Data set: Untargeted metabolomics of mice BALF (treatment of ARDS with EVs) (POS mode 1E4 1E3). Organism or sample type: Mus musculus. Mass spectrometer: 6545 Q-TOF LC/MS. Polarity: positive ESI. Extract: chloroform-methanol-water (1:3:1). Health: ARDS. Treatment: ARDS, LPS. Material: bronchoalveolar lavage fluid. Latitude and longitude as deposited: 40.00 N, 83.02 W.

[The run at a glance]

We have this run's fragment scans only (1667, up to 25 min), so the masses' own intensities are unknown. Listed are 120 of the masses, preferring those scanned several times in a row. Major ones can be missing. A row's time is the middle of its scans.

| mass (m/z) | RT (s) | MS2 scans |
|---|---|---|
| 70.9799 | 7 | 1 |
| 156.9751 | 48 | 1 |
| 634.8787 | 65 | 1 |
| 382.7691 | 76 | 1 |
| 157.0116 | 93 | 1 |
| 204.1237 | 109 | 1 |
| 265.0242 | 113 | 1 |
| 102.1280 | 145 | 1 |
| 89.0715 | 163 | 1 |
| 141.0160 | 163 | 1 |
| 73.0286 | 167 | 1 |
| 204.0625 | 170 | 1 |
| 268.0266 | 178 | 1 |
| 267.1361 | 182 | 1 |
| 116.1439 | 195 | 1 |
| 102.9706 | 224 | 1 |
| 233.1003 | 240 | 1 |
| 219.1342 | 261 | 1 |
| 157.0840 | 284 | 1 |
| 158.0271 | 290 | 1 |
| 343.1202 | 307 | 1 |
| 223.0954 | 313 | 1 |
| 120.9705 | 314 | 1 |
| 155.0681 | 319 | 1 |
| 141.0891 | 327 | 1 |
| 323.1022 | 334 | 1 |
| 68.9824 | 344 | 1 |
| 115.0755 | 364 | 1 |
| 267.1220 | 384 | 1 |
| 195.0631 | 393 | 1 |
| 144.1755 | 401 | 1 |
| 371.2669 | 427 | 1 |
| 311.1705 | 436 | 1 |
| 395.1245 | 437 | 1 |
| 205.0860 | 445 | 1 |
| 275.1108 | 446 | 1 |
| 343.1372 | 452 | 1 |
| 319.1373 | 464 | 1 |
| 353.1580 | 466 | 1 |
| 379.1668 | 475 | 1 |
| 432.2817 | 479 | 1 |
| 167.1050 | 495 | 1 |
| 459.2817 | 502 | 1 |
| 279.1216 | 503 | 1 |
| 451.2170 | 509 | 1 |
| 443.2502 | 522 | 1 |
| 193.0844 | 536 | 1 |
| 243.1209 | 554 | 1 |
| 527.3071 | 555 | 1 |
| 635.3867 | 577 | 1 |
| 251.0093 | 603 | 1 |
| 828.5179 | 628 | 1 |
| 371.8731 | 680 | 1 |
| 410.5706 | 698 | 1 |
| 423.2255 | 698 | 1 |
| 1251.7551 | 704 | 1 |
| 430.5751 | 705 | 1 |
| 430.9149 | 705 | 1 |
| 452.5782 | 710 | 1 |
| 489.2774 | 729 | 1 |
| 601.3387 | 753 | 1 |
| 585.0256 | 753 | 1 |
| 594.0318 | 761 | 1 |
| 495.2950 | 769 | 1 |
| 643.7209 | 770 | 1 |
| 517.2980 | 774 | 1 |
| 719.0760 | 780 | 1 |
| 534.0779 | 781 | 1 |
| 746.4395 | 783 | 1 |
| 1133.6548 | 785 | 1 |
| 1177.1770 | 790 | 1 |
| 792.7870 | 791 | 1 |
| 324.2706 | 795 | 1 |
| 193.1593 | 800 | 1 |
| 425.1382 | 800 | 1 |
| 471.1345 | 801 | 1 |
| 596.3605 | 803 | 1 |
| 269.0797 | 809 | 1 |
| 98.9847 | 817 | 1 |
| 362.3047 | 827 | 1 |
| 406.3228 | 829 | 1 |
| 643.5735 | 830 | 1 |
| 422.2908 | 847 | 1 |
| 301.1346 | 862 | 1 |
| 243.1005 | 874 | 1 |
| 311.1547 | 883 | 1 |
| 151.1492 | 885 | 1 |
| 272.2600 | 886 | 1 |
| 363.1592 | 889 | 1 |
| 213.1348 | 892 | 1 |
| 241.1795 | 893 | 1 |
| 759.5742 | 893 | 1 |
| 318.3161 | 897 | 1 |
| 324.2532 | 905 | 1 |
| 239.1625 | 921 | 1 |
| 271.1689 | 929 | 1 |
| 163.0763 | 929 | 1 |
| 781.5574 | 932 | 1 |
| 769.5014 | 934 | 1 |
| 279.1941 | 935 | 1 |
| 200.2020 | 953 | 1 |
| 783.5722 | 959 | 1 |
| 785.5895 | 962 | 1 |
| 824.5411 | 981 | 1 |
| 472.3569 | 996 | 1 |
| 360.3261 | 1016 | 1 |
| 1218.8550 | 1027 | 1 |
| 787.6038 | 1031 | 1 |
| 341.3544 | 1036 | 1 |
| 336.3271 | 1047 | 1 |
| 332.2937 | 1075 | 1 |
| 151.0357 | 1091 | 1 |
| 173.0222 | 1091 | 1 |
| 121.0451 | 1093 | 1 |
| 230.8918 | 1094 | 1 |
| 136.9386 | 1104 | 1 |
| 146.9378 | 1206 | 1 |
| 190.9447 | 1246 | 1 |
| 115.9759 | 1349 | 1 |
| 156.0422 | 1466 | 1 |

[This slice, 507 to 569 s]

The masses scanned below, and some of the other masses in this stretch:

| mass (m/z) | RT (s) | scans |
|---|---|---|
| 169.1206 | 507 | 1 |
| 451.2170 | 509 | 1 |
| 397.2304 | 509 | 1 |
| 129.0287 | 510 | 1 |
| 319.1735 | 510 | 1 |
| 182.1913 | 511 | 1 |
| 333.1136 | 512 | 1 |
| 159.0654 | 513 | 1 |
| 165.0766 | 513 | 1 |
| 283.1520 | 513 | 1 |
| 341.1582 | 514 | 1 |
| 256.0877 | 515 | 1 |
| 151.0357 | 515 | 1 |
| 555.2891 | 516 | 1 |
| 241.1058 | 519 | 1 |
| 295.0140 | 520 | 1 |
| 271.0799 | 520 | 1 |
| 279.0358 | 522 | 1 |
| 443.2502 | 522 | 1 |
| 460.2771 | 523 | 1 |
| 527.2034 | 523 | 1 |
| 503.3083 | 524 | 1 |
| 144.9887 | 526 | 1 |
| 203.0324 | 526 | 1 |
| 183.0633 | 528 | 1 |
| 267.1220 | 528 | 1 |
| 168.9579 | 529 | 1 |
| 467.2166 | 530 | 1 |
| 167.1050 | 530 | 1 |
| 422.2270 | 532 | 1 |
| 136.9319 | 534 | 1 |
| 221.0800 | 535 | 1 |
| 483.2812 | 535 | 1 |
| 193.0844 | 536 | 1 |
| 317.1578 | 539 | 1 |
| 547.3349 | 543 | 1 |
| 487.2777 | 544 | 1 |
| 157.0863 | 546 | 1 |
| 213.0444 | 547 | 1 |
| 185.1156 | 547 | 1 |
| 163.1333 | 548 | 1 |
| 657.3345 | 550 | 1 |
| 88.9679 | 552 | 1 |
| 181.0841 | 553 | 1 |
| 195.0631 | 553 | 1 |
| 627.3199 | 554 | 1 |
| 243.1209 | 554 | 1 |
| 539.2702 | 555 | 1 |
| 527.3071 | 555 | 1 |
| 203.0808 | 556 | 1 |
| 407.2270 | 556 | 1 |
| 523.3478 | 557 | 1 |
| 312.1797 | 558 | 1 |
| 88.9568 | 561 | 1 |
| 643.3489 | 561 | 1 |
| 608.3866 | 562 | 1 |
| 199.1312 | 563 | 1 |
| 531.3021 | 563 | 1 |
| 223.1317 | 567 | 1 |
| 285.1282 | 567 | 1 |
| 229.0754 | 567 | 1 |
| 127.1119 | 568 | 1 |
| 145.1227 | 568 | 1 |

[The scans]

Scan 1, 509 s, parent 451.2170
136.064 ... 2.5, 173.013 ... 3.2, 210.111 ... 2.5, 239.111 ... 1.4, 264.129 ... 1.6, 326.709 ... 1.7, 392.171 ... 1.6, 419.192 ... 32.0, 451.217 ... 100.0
Mass differences fit CH4O to 419.192. Candidate ion formulas, none certain: C25H31N4O2S+ 0.10.

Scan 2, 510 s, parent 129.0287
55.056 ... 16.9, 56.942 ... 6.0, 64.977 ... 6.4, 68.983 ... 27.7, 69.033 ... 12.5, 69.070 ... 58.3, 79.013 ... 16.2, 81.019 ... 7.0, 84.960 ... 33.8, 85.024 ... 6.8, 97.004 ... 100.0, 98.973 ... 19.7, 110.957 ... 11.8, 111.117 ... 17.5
No annotation.

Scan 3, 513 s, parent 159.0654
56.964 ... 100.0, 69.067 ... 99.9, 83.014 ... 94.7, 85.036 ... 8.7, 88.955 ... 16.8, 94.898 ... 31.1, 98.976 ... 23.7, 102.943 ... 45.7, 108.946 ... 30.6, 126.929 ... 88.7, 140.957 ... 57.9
Best ion formula, uncertain: C7H11O4+. A better scan would help confirm this. Much of the strong signal is not assigned to this ion.

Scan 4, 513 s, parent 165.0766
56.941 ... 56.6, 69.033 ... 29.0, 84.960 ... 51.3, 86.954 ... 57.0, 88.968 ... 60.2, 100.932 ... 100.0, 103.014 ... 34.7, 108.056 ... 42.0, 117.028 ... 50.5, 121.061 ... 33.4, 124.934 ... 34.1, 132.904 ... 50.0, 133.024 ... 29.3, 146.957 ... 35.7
Best ion formula, uncertain: C6H13O5+. Much of the strong signal is not assigned to this ion.

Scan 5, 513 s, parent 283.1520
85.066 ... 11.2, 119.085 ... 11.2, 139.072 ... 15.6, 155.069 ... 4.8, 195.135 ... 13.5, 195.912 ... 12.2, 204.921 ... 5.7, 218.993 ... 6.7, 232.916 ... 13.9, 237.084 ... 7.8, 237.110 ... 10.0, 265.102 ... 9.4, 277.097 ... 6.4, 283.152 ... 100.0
Mass differences fit C2H6O to 237.110.

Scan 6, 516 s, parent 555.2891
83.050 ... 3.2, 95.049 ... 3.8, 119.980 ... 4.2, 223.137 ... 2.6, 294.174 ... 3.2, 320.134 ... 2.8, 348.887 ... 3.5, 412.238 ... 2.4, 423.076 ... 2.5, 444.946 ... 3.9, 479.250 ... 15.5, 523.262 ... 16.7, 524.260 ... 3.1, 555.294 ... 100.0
Mass differences fit CH4O to 523.262.

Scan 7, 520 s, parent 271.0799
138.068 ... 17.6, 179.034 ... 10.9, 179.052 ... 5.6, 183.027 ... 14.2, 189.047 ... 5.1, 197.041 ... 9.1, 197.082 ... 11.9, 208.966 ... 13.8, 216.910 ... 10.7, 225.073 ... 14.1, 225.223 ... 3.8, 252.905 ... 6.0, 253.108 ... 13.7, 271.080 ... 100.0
Mass differences fit CH2O2 to 225.073. Candidate ion formulas, none certain: C16H15O2S+ 0.23.

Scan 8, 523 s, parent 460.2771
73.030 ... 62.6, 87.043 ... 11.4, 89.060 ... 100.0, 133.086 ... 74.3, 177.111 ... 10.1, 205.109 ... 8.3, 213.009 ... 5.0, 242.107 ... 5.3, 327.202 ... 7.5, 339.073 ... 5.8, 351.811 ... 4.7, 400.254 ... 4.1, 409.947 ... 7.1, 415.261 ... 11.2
Best ion formula, uncertain: C19H42NO11+. This ion alone may not settle the call.
Peak assignments: 400.254 C17H38NO9+ (loss of C2H4O2); 327.202 C14H31O8+; 133.086 C6H13O3+; 89.060 C4H9O2+

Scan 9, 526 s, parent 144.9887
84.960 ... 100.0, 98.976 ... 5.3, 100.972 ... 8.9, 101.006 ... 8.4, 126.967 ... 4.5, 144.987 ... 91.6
Reads as inorganic or metal-containing ion.

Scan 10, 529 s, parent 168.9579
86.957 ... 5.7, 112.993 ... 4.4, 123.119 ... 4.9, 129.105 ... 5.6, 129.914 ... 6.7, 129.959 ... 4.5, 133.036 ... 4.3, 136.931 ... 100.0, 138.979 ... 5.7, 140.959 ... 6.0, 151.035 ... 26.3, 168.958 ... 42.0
Reads as inorganic or metal-containing ion. A better scan would help confirm this.

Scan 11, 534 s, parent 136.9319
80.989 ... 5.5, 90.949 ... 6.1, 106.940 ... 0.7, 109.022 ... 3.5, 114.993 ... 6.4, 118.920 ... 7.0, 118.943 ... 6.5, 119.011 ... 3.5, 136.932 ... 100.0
Reads as inorganic or metal-containing ion. A better scan would help confirm this.

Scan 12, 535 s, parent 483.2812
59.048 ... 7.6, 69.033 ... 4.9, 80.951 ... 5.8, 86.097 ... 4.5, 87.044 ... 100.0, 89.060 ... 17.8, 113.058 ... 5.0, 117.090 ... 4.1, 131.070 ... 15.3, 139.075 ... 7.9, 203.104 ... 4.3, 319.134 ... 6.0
Unknown.

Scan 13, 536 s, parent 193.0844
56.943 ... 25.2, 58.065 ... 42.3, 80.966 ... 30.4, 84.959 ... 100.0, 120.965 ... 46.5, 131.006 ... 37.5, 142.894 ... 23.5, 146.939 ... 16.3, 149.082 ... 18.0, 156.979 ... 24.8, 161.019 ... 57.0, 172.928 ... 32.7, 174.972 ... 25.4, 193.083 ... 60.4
No annotation.

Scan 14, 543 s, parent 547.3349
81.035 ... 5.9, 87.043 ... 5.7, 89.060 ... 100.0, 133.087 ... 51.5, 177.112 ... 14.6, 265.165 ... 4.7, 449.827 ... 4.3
[M+H]+ of C24H50O13; probably dodecaethylene glycol, OCCOCCOCCOCCOCCOCCOCCOCCOCCOCCOCCOCCO or a near isomer. Likely class: Organooxygen compounds.
Structure candidates for C24H50O13 [M+H]+, most likely first: 0.45 dodecaethylene glycol, OCCOCCOCCOCCOCCOCCOCCOCCOCCOCCOCCOCCO; 0.55 none of these
Peak assignments: 265.165 C12H25O6+; 177.112 C8H17O4+; 133.087 C6H13O3+; 89.060 C4H9O2+

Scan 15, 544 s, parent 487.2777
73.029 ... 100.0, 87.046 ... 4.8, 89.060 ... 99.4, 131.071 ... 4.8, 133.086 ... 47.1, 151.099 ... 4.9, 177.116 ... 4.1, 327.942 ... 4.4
Best ion formula, uncertain: C21H43O12+.
Structure candidates for C21H42O12 [M+H]+, most likely first: 0.14 O=COCCOCCOCCOCCOCCOCCOCCOCCOCCOCCO (in silico); 0.86 none of these
Peak assignments: 133.086 C6H13O3+; 131.071 C6H11O3+; 89.060 C4H9O2+; 73.029 C3H5O2+

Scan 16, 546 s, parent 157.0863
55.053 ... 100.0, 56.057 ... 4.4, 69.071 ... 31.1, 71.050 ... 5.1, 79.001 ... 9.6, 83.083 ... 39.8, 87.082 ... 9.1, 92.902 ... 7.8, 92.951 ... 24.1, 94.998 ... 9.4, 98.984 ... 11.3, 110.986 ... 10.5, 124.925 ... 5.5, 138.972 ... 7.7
C8H13O3+; most likely C8H12O3 as [M+H]+. No structure assigned.

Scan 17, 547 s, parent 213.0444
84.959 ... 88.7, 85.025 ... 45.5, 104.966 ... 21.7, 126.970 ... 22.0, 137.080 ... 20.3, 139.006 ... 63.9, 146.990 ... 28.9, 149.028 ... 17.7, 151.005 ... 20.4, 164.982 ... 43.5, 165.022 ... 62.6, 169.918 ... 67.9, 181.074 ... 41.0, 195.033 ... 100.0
Mass differences fit H2O to 195.033, CH2O2 + H2O to 149.028.

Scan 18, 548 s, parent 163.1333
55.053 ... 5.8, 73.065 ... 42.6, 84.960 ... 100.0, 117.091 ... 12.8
C8H19O3+; most likely C8H18O3 as [M+H]+. No structure assigned. Much of the strong signal is not assigned to this ion.

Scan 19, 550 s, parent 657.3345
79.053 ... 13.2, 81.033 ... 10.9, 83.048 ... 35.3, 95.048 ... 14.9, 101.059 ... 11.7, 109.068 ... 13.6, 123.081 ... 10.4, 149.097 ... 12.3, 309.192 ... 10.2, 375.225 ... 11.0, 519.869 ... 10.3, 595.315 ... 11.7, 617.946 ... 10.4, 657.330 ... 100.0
Unknown.

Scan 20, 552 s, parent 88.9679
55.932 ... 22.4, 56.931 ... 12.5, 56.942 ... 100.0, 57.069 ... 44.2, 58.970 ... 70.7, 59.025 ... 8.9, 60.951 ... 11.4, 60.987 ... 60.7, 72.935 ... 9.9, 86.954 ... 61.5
Reads as inorganic or metal-containing ion.

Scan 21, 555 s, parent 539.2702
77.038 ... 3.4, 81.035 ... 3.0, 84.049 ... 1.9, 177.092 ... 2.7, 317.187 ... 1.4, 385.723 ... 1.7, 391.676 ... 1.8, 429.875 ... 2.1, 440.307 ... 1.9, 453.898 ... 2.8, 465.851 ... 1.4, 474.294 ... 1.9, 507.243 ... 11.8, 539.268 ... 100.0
Mass differences fit CH4O to 507.243.

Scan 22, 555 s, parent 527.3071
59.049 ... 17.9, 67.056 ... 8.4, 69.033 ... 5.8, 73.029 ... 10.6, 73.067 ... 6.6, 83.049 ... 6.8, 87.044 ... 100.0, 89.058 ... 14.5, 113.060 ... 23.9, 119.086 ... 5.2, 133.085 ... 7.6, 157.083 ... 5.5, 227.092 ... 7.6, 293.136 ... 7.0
Best ion formula, uncertain: C24H47O12+.
Peak assignments: 227.092 C11H15O5+; 119.086 C9H11+; 113.060 C6H9O2+; 87.044 C4H7O2+; 83.049 C5H7O+; 73.029 C3H5O2+; 69.033 C4H5O+; 59.049 C3H7O+

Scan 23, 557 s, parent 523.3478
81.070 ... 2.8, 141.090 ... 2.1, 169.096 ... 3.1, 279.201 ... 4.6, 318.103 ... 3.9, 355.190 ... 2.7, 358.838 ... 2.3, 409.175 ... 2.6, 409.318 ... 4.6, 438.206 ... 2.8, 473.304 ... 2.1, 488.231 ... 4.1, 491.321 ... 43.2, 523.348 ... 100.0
Mass differences fit CH4O to 491.321.

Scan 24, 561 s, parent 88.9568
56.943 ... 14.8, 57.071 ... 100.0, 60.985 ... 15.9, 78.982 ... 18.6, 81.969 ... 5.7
Reads as inorganic or metal-containing ion. A better scan would help confirm this.

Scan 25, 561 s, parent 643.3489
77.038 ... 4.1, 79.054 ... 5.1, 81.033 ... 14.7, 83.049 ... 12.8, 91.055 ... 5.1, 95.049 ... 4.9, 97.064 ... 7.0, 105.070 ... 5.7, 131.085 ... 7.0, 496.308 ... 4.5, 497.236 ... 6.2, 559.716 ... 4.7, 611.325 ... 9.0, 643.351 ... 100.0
Unknown.

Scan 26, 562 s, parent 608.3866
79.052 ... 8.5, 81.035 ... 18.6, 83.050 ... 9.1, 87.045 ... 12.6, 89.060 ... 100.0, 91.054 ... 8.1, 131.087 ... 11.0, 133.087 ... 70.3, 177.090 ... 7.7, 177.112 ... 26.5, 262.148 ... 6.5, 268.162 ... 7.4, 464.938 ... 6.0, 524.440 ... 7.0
Likely HO-PEG13-OH, OCCOCCOCCOCCOCCOCCOCCOCCOCCOCCOCCOCCOCCO (C26H54O14, [M+NH4]+).
Structure candidates for C26H54O14 [M+NH4]+, most likely first: 0.83 HO-PEG13-OH, OCCOCCOCCOCCOCCOCCOCCOCCOCCOCCOCCOCCOCCO; 0.17 none of these
Peak assignments: 177.112 C8H17O4+ (piece *CCOCCOCCOCCO); 131.087 C10H11+; 91.054 C7H7+; 89.060 C4H9O2+ (piece *CCOCCO); 87.045 C4H7O2+; 83.050 C5H7O+

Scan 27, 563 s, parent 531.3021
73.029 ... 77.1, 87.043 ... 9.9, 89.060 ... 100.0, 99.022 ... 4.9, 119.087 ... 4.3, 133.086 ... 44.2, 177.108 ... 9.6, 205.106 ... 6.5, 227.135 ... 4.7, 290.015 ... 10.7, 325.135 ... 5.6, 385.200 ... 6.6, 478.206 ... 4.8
Best ion formula, uncertain: C23H47O13+. This ion alone may not settle the call.
Peak assignments: 133.086 C6H13O3+; 119.087 C9H11+; 89.060 C4H9O2+; 73.029 C3H5O2+

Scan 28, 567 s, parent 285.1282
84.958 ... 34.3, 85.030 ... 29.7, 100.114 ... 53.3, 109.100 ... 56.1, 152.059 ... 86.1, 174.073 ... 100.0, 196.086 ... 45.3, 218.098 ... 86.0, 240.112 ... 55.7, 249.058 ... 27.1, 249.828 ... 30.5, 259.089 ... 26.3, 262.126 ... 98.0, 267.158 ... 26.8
Unknown.

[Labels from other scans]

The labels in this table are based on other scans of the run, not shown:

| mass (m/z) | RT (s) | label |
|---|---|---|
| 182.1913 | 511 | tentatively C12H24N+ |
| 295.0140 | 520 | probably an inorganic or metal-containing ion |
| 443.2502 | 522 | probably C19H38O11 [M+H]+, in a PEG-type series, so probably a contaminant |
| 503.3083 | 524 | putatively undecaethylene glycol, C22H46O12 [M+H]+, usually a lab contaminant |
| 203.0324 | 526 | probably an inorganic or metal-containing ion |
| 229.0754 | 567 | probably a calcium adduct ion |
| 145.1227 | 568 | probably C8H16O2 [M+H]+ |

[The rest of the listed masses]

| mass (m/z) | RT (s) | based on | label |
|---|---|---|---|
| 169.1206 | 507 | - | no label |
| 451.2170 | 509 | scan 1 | no label |
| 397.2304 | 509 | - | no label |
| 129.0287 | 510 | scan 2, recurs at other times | no label (perhaps background, or a peak's tail) |
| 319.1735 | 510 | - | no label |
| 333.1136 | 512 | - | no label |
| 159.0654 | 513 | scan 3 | tentatively C7H11O4+ (the spectrum may be mixed) |
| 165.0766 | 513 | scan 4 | tentatively C6H13O5+ (the spectrum may be mixed) |
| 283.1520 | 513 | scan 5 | no label |
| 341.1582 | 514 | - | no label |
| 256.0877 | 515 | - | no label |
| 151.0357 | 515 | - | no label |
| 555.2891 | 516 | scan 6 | no label |
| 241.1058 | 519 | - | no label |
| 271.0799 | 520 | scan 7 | no label |
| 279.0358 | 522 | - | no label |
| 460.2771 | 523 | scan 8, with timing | probably [M+NH4]+ of the molecule that gives 443.2502 (C19H38O11), in a PEG-type series, so probably a contaminant |
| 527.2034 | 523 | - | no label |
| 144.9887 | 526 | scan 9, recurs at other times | probably an inorganic or metal-containing ion (perhaps background, or a peak's tail) |
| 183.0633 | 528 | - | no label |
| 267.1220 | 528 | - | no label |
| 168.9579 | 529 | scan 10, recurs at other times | probably an inorganic or metal-containing ion (perhaps background, or a peak's tail) |
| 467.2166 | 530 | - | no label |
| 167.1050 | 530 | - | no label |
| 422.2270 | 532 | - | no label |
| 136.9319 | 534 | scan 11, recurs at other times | probably an inorganic or metal-containing ion (perhaps background, or a peak's tail) |
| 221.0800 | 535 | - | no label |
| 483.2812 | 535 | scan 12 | no label |
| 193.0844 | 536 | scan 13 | no label |
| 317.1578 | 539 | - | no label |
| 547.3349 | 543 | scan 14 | likely dodecaethylene glycol or an isomer, C24H50O13 [M+H]+, usually a lab contaminant |
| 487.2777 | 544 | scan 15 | tentatively C21H43O12+, in a PEG-type series, so probably a contaminant |
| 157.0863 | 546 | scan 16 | probably C8H12O3 [M+H]+ |
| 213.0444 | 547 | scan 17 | no label |
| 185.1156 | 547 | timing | probably [M+Na]+ of the molecule that gives 163.1333 (C8H18O3) |
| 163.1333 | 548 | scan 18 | probably C8H18O3 [M+H]+ (the spectrum may be mixed) |
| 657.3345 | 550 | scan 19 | no label |
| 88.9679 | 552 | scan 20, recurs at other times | probably an inorganic or metal-containing ion (perhaps background, or a peak's tail) |
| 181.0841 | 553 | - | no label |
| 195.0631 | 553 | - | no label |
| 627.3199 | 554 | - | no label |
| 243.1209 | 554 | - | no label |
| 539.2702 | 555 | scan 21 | no label |
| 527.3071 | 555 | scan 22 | tentatively C24H47O12+ |
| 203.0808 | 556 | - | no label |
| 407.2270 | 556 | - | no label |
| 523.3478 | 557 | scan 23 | no label |
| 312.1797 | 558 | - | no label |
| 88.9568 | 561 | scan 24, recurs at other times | probably an inorganic or metal-containing ion (perhaps background, or a peak's tail) |
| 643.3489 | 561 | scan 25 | no label |
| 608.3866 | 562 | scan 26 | likely HO-PEG13-OH, C26H54O14 [M+NH4]+, usually a lab contaminant |
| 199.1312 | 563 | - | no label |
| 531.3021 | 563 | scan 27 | tentatively C23H47O13+, in a PEG-type series, so probably a contaminant |
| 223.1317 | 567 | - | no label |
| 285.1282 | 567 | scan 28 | no label |
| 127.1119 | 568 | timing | probably [M+H-H2O]+ of the molecule that gives 145.1227 (C8H16O2) |

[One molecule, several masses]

- At 522 s, 2 masses probably come from one molecule, C19H38O11, in a PEG-type series, so probably a contaminant: 443.2502 [M+H]+ and 460.2771 [M+NH4]+.
- At 548 s, 2 masses probably come from one molecule, C8H18O3: 163.1333 [M+H]+ and 185.1156 [M+Na]+.
- At 568 s, 2 masses probably come from one molecule, C8H16O2: 145.1227 [M+H]+ and 127.1119 [M+H-H2O]+.